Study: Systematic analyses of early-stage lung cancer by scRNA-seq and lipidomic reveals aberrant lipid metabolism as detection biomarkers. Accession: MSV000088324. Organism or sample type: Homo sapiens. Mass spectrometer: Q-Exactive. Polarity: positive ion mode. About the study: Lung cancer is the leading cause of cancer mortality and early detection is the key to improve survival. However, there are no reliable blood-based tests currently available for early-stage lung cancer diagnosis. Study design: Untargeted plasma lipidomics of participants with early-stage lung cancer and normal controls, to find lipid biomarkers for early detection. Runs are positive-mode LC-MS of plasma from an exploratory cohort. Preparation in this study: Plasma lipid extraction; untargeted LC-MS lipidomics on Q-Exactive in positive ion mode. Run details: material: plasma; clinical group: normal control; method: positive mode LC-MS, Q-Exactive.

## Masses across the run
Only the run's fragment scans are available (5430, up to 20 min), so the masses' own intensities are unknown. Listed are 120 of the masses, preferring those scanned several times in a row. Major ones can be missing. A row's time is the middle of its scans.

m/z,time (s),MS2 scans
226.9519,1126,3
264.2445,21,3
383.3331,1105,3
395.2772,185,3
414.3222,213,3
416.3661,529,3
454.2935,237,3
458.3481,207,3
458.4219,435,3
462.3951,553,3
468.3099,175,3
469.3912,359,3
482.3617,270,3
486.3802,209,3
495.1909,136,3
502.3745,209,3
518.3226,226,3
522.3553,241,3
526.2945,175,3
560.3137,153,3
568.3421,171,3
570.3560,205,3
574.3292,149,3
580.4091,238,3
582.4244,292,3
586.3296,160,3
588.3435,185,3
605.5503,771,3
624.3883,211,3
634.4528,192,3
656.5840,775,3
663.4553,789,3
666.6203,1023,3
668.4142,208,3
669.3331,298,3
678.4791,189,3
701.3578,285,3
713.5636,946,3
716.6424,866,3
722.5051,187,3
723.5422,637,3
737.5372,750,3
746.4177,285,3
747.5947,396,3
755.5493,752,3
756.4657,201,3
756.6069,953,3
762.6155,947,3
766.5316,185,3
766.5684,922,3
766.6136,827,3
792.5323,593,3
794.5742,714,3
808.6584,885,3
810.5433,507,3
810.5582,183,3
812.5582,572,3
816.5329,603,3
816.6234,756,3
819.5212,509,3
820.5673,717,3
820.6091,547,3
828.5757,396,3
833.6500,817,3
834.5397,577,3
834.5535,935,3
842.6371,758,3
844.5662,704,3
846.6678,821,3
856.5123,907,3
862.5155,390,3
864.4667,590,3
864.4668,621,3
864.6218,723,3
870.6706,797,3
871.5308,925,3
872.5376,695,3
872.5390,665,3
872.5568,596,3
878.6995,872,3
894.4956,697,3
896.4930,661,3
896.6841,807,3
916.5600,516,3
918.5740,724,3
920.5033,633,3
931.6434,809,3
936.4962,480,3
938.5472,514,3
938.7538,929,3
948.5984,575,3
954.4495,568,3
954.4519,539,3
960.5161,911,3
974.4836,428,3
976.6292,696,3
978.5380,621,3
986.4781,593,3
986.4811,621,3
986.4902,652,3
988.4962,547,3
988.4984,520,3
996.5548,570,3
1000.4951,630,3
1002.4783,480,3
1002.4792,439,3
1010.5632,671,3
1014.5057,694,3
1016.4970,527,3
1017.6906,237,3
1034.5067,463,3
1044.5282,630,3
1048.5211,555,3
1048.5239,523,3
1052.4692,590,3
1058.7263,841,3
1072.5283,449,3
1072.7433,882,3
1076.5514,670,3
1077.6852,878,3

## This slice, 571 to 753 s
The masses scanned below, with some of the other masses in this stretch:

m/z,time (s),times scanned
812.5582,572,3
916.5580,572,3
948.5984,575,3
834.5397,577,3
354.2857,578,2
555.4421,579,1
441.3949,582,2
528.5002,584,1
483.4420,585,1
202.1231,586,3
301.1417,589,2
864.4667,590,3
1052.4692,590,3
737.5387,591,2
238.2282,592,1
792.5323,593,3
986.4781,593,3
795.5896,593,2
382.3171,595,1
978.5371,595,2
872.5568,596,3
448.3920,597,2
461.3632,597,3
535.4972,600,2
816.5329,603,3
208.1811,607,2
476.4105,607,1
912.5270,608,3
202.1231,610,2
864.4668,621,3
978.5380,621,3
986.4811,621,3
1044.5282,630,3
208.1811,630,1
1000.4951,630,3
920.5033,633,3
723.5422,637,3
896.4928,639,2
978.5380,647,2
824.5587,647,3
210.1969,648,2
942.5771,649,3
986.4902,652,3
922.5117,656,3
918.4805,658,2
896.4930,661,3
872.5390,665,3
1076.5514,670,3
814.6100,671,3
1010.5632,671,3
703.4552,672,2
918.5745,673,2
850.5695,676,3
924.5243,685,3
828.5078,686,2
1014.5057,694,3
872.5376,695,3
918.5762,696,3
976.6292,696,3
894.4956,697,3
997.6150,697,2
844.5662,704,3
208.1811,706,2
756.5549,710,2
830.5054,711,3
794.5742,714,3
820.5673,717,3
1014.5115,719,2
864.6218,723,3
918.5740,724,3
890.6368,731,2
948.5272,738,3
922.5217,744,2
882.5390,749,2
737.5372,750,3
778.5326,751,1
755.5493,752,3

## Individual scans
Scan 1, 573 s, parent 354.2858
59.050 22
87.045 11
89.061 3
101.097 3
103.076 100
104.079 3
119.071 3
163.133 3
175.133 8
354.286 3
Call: Likely formula C17H36O6 ([M+NH4]+, ion C17H40NO6+).
Peak assignments:
- 59.050: C3H7O+
- 87.045: C4H7O2+
- 103.076: C5H11O2+
- 175.133: C9H19O3+
- 354.286: C17H40NO6+ (precursor)
Chance of each structure for C17H36O6 [M+NH4]+:
- CCCCOCCOCCOCOCCOCCOCCCC 42%
- something else 58%

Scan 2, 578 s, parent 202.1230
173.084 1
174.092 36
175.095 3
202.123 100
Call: Tentatively 6-ethoxy-2,4-dimethylquinoline, CCOc1ccc2nc(C)cc(C)c2c1 (C13H15NO, [M+H]+).
Peak assignments:
- 174.092: C11H12NO+ (C2H4 lost)
- 202.123: C13H16NO+ (precursor)
Chance of each structure for C13H15NO [M+H]+:
- 6-ethoxy-2,4-dimethylquinoline, CCOc1ccc2nc(C)cc(C)c2c1 66%
- something else 34%

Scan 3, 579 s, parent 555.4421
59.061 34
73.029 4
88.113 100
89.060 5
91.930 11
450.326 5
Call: Low-mass fragments fit 89.060 C4H9O2+, 88.113 C5H14N+, 59.061 C2H7N2+.

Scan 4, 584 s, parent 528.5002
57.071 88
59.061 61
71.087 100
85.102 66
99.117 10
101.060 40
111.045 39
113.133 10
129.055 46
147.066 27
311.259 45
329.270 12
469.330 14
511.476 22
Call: Likely formula C32H62O4 ([M+NH4]+, ion C32H66NO4+). Class: Fatty Acyls.
Peak assignments:
- 57.071: C4H9+
- 71.087: C5H11+
- 85.102: C6H13+
- 99.117: C7H15+
- 101.060: C5H9O2+
- 111.045: C6H7O2+
- 113.133: C8H17+
- 129.055: C6H9O3+
- 147.066: C6H11O4+
- 329.270: C19H37O4+
- 511.476: C32H63O4+ (NH3 lost)
Chance of each structure for C32H62O4 [M+NH4]+:
- bis(11-methyldodecyl) hexanedioate, CC(C)CCCCCCCCCCOC(=O)CCCCC(=O)OCCCCCCCCCCC(C)C 16%
- ditridecyl hexanedioate, CCCCCCCCCCCCCOC(=O)CCCCC(=O)OCCCCCCCCCCCCC 12%
- something else 72%

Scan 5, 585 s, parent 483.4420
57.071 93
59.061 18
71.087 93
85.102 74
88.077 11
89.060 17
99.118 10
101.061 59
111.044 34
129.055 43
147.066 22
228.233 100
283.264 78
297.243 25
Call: Likely formula C30H58O4 ([M+H]+, ion C30H59O4+).
Peak assignments:
- 57.071: C4H9+
- 71.087: C5H11+
- 85.102: C6H13+
- 99.118: C7H15+
- 101.061: C5H9O2+
- 111.044: C6H7O2+
- 129.055: C6H9O3+
- 147.066: C6H11O4+
- 283.264: C18H35O2+
- 297.243: C18H33O3+
Chance of each structure for C30H58O4 [M+H]+:
- bis(10-methylundecyl) hexanedioate, CC(C)CCCCCCCCCOC(=O)CCCCC(=O)OCCCCCCCCCC(C)C 24%
- didodecyl hexanedioate, CCCCCCCCCCCCOC(=O)CCCCC(=O)OCCCCCCCCCCCC 9%
- bis(2-ethyldecyl) hexanedioate, CCCCCCCCC(CC)COC(=O)CCCCC(=O)OCC(CC)CCCCCCCC 5%
- bis(2-butyloctyl) hexanedioate, CCCCCCC(CCCC)COC(=O)CCCCC(=O)OCC(CCCC)CCCCCC 4%
- something else 58%

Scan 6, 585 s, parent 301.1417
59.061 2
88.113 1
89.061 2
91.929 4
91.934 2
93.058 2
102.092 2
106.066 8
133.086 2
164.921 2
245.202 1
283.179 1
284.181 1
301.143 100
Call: Low-mass fragments fit 106.066 C7H8N+, 89.061 C4H9O2+, 88.113 C5H14N+, 59.061 C2H7N2+. Often a marker: 89.061 (polyethylene glycol unit); isomers are possible.

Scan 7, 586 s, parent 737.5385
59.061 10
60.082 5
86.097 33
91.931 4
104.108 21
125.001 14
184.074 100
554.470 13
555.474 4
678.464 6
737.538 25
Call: Low-mass fragments fit 104.108 C5H14NO+, 86.097 C5H12N+, 60.082 C3H10N+, 59.061 C2H7N2+. Often a marker: 104.108 (choline); isomers are possible.

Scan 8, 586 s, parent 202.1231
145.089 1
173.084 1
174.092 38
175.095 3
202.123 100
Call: Tentatively 6-ethoxy-2,4-dimethylquinoline, CCOc1ccc2nc(C)cc(C)c2c1 (C13H15NO, [M+H]+). Class: Quinolines and derivatives.
Peak assignments:
- 174.092: C11H12NO+ (C2H4 lost)
- 202.123: C13H16NO+ (precursor)
Chance of each structure for C13H15NO [M+H]+:
- 6-ethoxy-2,4-dimethylquinoline, CCOc1ccc2nc(C)cc(C)c2c1 67%
- something else 33%

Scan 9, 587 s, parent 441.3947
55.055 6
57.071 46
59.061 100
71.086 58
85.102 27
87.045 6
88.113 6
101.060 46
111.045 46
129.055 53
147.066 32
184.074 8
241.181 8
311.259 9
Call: Likely formula C27H52O4 ([M+H]+, ion C27H53O4+).
Peak assignments:
- 55.055: C4H7+
- 57.071: C4H9+
- 71.086: C5H11+
- 85.102: C6H13+
- 87.045: C4H7O2+
- 101.060: C5H9O2+
- 111.045: C6H7O2+
- 129.055: C6H9O3+
- 147.066: C6H11O4+
- 241.181: C14H25O3+
- 311.259: C19H35O3+
Chance of each structure for C27H52O4 [M+H]+:
- CCCCCCCCCCCCCOC(=O)CCCCC(=O)OCCCCCCCC (in silico) 14%
- something else 86%

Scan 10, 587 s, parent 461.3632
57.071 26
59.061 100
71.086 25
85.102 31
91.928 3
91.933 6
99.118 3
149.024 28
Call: The ion is C29H49O4+. This scan alone may not settle the call.
Peak assignments:
- 57.071: C4H9+
- 71.086: C5H11+
- 85.102: C6H13+
- 149.024: C8H5O3+

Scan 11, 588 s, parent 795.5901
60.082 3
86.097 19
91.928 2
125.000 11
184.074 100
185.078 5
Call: Likely the lipid PC 33:1;O2 (C41H80NO10P, [M+NH4]+).
Peak assignments:
- 86.097: C5H12N+
- 125.000: C2H6O4P+

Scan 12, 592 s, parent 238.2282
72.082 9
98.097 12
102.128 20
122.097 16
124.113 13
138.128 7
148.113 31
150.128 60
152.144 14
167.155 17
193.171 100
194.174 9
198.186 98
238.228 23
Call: Ion formula probably C14H28N3+. The call may need more than this one scan.
Peak assignments:
- 72.082: C4H10N+
- 98.097: C6H12N+
- 102.128: C6H16N+
- 122.097: C8H12N+
- 124.113: C8H14N+
- 138.128: C9H16N+
- 150.128: C10H16N+ (C4H12N2 lost)
- 152.144: C10H18N+ (C4H10N2 lost)
- 167.155: C10H19N2+ (C4H9N lost)
- 193.171: C12H21N2+ (C2H7N lost)
- 238.228: C14H28N3+ (precursor)

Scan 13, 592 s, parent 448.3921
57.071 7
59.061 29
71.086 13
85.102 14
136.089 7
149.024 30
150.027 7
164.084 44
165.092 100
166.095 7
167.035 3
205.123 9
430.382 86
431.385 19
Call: Ranked ion formulas (unconfirmed): C27H50N3O2+, score 0.79. Top candidate: [M+H]+ of C27H49N3O2. Under C27H50N3O2+: fragment formulas: 430.382 C27H48N3O+, 205.123 C13H17O2+, 165.092 C10H13O2+, 164.084 C8H10N3O+, 136.089 C7H10N3+, 85.102 C6H13+, 71.086 C5H11+, 59.061 C2H7N2+, 57.071 C4H9+. Neutral losses: H2O to 430.382.

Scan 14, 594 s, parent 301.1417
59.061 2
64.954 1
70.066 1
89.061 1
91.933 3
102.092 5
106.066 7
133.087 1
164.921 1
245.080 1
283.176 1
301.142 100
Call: Neutral losses: C4H8 to 245.080. Low-mass fragments fit 106.066 C7H8N+, 89.061 C4H9O2+, 70.066 C4H8N+, 59.061 C2H7N2+. Often a marker: 89.061 (polyethylene glycol unit); isomers are possible.

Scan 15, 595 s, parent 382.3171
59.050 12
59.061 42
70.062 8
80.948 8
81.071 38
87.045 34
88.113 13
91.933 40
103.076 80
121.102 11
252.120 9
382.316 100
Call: Low-mass fragments fit 121.102 C9H13+, 88.113 C5H14N+, 87.045 C4H7O2+, 81.071 C6H9+, 59.061 C2H7N2+, 59.050 C3H7O+.

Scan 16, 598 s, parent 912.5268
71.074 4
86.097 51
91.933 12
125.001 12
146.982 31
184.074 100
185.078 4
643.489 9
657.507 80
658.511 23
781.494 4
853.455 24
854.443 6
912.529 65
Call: Neutral losses: C3H9N to 853.455. Low-mass fragments fit 86.097 C5H12N+.

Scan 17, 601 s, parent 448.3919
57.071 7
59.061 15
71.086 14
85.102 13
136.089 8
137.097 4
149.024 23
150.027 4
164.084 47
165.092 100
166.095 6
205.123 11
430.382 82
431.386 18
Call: Ranked ion formulas (unconfirmed): C27H50N3O2+, score 0.80. Top candidate: [M+H]+ of C27H49N3O2. Under C27H50N3O2+: fragments: 430.382 C27H48N3O+, 205.123 C13H17O2+, 165.092 C10H13O2+, 164.084 C8H10N3O+, 136.089 C7H10N3+, 85.102 C6H13+, 71.086 C5H11+, 59.061 C2H7N2+, 57.071 C4H9+. Neutral losses: H2O to 430.382.

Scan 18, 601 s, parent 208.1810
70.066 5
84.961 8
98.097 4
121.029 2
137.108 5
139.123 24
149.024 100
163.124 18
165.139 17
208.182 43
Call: Neutral losses: C2H7N to 163.124. Low-mass fragments fit 70.066 C4H8N+.

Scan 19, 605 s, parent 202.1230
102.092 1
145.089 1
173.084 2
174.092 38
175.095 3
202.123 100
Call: Tentatively 6-ethoxy-2,4-dimethylquinoline, CCOc1ccc2nc(C)cc(C)c2c1 (C13H15NO, [M+H]+).
Peak assignments:
- 174.092: C11H12NO+ (C2H4 lost)
- 202.123: C13H16NO+ (precursor)
Chance of each structure for C13H15NO [M+H]+:
- 6-ethoxy-2,4-dimethylquinoline, CCOc1ccc2nc(C)cc(C)c2c1 66%
- something else 34%

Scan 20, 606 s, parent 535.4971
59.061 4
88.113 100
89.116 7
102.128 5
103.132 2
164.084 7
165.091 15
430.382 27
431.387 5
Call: Low-mass fragments fit 102.128 C6H16N+, 88.113 C5H14N+.

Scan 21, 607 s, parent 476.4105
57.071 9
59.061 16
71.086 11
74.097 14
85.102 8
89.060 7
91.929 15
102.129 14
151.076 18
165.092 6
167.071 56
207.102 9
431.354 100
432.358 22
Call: Ranked ion formulas (unconfirmed): C30H54NO3+, score 0.58. Top candidate: [M+H]+ of C30H53NO3. Under C30H54NO3+: fragments: 431.354 C28H47O3+, 207.102 C12H15O3+, 167.071 C9H11O3+, 165.092 C10H13O2+, 151.076 C9H11O2+, 102.129 C6H16N+, 85.102 C6H13+, 74.097 C4H12N+, 71.086 C5H11+, 57.071 C4H9+. Neutral losses: C2H7N to 431.354.

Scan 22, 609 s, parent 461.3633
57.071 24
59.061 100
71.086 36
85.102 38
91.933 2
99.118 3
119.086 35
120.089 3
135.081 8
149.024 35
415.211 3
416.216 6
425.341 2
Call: The ion is C29H49O4+. This scan alone may not settle the call.
Peak assignments:
- 57.071: C4H9+
- 71.086: C5H11+
- 85.102: C6H13+
- 119.086: C9H11+
- 135.081: C9H11O+
- 149.024: C8H5O3+

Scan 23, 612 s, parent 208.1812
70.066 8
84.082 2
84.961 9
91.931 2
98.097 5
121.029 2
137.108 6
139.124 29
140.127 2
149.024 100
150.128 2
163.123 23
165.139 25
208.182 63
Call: Neutral losses: C2H7N to 163.123. Low-mass fragments fit 139.124 C8H15N2+, 137.108 C8H13N2+, 70.066 C4H8N+.

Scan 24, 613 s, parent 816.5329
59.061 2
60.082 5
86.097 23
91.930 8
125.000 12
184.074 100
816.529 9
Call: Ion formula probably C41H80NNaO11P+. Another ion of the same compound would help confirm this.
Peak assignments:
- 60.082: C3H10N+
- 86.097: C5H12N+

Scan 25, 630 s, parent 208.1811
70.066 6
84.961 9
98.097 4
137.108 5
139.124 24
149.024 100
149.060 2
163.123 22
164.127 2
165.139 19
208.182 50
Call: Neutral losses: C2H7N to 163.123. Low-mass fragments fit 139.124 C8H15N2+, 137.108 C8H13N2+, 70.066 C4H8N+.

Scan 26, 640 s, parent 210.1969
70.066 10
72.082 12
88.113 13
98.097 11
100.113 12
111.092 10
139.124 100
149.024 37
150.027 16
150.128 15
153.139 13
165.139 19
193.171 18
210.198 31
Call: Likely formula C12H23N3 ([M+H]+, ion C12H24N3+).
Peak assignments:
- 70.066: C4H8N+
- 72.082: C4H10N+
- 88.113: C5H14N+
- 98.097: C6H12N+
- 100.113: C6H14N+
- 111.092: C6H11N2+ (C6H13N lost)
- 139.124: C8H15N2+ (C4H9N lost)
- 150.128: C10H16N+ (C2H8N2 lost)
- 153.139: C9H17N2+ (C3H7N lost)
- 165.139: C10H17N2+ (C2H7N lost)
- 193.171: C12H21N2+ (NH3 lost)
- 210.198: C12H24N3+ (precursor)

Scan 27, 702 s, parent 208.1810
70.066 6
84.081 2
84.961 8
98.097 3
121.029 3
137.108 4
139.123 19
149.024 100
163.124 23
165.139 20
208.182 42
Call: Neutral losses: C2H7N to 163.124. Low-mass fragments fit 70.066 C4H8N+.

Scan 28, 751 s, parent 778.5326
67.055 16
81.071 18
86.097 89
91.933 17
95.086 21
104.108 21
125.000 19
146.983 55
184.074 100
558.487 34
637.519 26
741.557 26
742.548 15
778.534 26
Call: Ion formula probably C42H78NNaO8P+. Another ion of the same compound would help confirm this.
Peak assignments:
- 67.055: C5H7+
- 81.071: C6H9+
- 86.097: C5H12N+
- 95.086: C7H11+
- 104.108: C5H14NO+
- 146.983: C2H5NaO4P+
- 637.519: C40H70NaO4+
- 742.548: C41H77NO8P+ (CHNa lost)
- 778.534: C42H78NNaO8P+ (precursor)

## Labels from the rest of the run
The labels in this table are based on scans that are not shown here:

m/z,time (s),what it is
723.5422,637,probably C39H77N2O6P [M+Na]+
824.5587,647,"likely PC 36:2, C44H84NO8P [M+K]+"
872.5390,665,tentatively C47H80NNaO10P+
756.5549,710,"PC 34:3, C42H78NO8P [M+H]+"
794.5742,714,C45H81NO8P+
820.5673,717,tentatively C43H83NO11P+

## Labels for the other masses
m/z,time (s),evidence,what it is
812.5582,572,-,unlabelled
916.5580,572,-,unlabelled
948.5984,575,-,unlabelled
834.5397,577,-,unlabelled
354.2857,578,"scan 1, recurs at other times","probably C17H36O6 [M+NH4]+ (perhaps background, or a peak's tail)"
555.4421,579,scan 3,unlabelled
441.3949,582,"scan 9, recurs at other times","probably C27H52O4 [M+H]+ (perhaps background, or a peak's tail)"
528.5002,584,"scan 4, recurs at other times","probably C32H62O4 [M+NH4]+ (perhaps background, or a peak's tail)"
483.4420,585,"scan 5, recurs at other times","probably C30H58O4 [M+H]+ (perhaps background, or a peak's tail)"
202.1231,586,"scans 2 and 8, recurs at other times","tentatively 6-ethoxy-2,4-dimethylquinoline, C13H15NO [M+H]+ (perhaps background, or a peak's tail)"
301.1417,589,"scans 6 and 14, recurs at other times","unlabelled (perhaps background, or a peak's tail)"
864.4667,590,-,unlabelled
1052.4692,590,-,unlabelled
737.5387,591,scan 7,unlabelled
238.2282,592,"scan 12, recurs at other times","tentatively C14H28N3+ (perhaps background, or a peak's tail)"
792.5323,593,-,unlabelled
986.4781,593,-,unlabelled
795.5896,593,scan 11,"likely PC 33:1;O2, C41H80NO10P [M+NH4]+"
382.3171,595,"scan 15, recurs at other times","unlabelled (perhaps background, or a peak's tail)"
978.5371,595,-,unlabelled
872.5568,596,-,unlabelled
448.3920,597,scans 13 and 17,unlabelled
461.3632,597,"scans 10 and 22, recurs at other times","probably C29H49O4+ (perhaps background, or a peak's tail)"
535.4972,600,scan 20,unlabelled
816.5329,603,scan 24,tentatively C41H80NNaO11P+
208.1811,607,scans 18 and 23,unlabelled
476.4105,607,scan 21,unlabelled
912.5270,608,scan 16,unlabelled
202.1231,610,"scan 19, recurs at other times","tentatively 6-ethoxy-2,4-dimethylquinoline, C13H15NO [M+H]+ (perhaps background, or a peak's tail)"
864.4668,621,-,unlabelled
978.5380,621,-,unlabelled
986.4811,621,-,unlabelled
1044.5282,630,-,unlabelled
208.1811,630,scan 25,unlabelled
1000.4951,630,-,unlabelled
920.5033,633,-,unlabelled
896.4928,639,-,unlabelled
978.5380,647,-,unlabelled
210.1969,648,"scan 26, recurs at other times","probably C12H23N3 [M+H]+ (perhaps background, or a peak's tail)"
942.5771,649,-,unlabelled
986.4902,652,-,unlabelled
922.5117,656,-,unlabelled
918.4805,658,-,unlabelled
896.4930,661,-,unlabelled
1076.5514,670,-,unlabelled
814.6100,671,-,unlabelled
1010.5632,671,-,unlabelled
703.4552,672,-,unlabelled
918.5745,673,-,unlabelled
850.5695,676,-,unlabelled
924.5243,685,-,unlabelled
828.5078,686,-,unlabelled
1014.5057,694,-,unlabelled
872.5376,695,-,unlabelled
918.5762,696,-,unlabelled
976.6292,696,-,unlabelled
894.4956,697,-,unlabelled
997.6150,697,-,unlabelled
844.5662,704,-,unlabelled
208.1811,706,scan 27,unlabelled
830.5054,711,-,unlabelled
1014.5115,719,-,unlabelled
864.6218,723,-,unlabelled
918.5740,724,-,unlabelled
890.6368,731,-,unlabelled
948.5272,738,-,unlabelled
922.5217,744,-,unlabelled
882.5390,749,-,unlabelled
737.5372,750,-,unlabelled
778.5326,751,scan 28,tentatively C42H78NNaO8P+
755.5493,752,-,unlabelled